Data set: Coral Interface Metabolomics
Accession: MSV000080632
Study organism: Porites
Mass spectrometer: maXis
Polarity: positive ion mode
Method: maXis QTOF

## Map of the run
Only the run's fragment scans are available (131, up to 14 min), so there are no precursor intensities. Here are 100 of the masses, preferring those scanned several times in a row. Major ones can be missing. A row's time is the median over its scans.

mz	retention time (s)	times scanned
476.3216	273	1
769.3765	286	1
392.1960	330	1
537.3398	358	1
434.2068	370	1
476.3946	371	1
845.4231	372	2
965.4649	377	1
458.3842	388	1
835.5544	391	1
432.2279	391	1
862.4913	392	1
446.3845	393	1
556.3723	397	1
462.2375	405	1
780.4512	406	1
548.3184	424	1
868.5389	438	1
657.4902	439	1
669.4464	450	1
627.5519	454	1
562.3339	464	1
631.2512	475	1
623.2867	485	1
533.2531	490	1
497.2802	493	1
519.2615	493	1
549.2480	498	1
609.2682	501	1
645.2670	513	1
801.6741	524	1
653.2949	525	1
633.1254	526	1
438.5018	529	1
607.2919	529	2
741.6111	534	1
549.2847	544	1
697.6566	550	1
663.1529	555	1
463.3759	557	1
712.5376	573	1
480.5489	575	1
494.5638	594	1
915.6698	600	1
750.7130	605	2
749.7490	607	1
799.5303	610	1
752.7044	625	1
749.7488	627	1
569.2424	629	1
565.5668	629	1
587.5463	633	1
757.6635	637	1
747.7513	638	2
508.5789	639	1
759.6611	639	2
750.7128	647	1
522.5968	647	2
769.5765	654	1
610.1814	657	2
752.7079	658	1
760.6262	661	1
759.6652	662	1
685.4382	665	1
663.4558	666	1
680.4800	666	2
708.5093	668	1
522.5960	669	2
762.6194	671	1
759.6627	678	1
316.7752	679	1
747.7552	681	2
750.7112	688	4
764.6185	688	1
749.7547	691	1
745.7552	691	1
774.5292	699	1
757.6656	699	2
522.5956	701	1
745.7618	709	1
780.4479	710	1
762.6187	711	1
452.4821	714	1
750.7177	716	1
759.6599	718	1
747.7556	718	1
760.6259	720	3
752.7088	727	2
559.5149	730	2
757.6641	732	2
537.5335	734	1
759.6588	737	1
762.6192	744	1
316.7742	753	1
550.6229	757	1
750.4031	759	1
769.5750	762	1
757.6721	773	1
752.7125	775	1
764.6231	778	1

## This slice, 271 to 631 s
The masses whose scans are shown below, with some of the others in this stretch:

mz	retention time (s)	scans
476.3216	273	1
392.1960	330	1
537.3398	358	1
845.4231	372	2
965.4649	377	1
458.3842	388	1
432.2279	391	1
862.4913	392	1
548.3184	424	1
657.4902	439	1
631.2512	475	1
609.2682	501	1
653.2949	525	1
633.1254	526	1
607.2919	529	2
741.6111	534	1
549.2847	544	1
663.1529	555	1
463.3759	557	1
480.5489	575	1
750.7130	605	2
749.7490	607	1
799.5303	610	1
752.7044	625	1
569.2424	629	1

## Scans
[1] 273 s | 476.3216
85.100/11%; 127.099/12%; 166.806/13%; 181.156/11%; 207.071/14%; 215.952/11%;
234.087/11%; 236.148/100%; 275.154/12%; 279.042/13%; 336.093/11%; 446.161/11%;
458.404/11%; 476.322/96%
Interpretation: No confident match or formula.

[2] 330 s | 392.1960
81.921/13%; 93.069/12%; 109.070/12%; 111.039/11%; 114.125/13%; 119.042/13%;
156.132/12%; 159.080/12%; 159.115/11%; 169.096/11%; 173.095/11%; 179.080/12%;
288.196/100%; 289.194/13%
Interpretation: Not annotated.

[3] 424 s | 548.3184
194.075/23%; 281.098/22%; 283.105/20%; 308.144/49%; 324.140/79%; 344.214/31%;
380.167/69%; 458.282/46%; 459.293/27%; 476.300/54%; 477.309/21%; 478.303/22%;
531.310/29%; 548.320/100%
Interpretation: Best ion formula, uncertain: C28H47NNaO8+. A better scan would help confirm this.

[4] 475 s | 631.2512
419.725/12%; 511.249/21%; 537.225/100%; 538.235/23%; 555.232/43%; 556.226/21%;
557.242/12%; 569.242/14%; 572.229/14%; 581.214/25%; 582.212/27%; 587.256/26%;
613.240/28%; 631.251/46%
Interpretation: Best ion formula, uncertain: C34H40NaO10+.
Peaks: 631.251 C34H40NaO10+ (precursor); 613.240 C34H38NaO9+ (H2O lost); 556.226 C28H37NaO10+•; 555.232 C32H36NaO7+ (C2H4O3 lost); 511.249 C33H35O5+

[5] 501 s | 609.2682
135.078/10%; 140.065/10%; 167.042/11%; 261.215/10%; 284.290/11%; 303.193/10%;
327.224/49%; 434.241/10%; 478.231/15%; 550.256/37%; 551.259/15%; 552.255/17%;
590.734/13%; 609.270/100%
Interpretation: Best ion formula, uncertain: C35H37N4O6+. A better scan would help confirm this.

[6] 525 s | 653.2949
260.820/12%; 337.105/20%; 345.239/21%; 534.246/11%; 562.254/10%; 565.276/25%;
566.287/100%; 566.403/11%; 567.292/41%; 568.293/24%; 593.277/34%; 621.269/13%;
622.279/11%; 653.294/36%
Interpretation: The ion is C37H41N4O7+. A better scan would help confirm this.

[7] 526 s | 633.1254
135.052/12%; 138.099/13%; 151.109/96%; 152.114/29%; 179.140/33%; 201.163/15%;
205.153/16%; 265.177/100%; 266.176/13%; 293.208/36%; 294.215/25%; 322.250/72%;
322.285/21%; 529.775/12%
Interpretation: Not annotated.

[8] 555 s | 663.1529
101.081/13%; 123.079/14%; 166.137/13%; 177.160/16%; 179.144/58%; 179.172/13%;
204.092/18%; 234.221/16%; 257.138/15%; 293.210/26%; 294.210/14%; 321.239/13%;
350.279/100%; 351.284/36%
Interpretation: Low-mass fragments fit 101.081 C3H9N4+.

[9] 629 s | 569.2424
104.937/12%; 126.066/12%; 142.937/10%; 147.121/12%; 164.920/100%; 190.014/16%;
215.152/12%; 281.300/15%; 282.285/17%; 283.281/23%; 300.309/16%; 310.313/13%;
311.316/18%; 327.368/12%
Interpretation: Low-mass fragments fit 126.066 C5H8N3O+.

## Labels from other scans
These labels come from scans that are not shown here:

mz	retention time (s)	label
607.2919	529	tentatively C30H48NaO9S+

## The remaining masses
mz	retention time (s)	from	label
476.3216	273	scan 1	no label
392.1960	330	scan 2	no label
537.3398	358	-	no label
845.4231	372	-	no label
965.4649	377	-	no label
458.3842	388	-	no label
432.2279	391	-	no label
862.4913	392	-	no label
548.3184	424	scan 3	tentatively C28H47NNaO8+
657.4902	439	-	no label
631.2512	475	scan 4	tentatively C34H40NaO10+
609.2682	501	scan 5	tentatively C35H37N4O6+
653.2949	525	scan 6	probably C37H41N4O7+
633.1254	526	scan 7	no label
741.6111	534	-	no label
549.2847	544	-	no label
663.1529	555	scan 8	no label
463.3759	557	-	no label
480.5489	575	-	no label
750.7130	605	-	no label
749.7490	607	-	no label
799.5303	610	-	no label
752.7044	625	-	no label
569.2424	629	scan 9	no label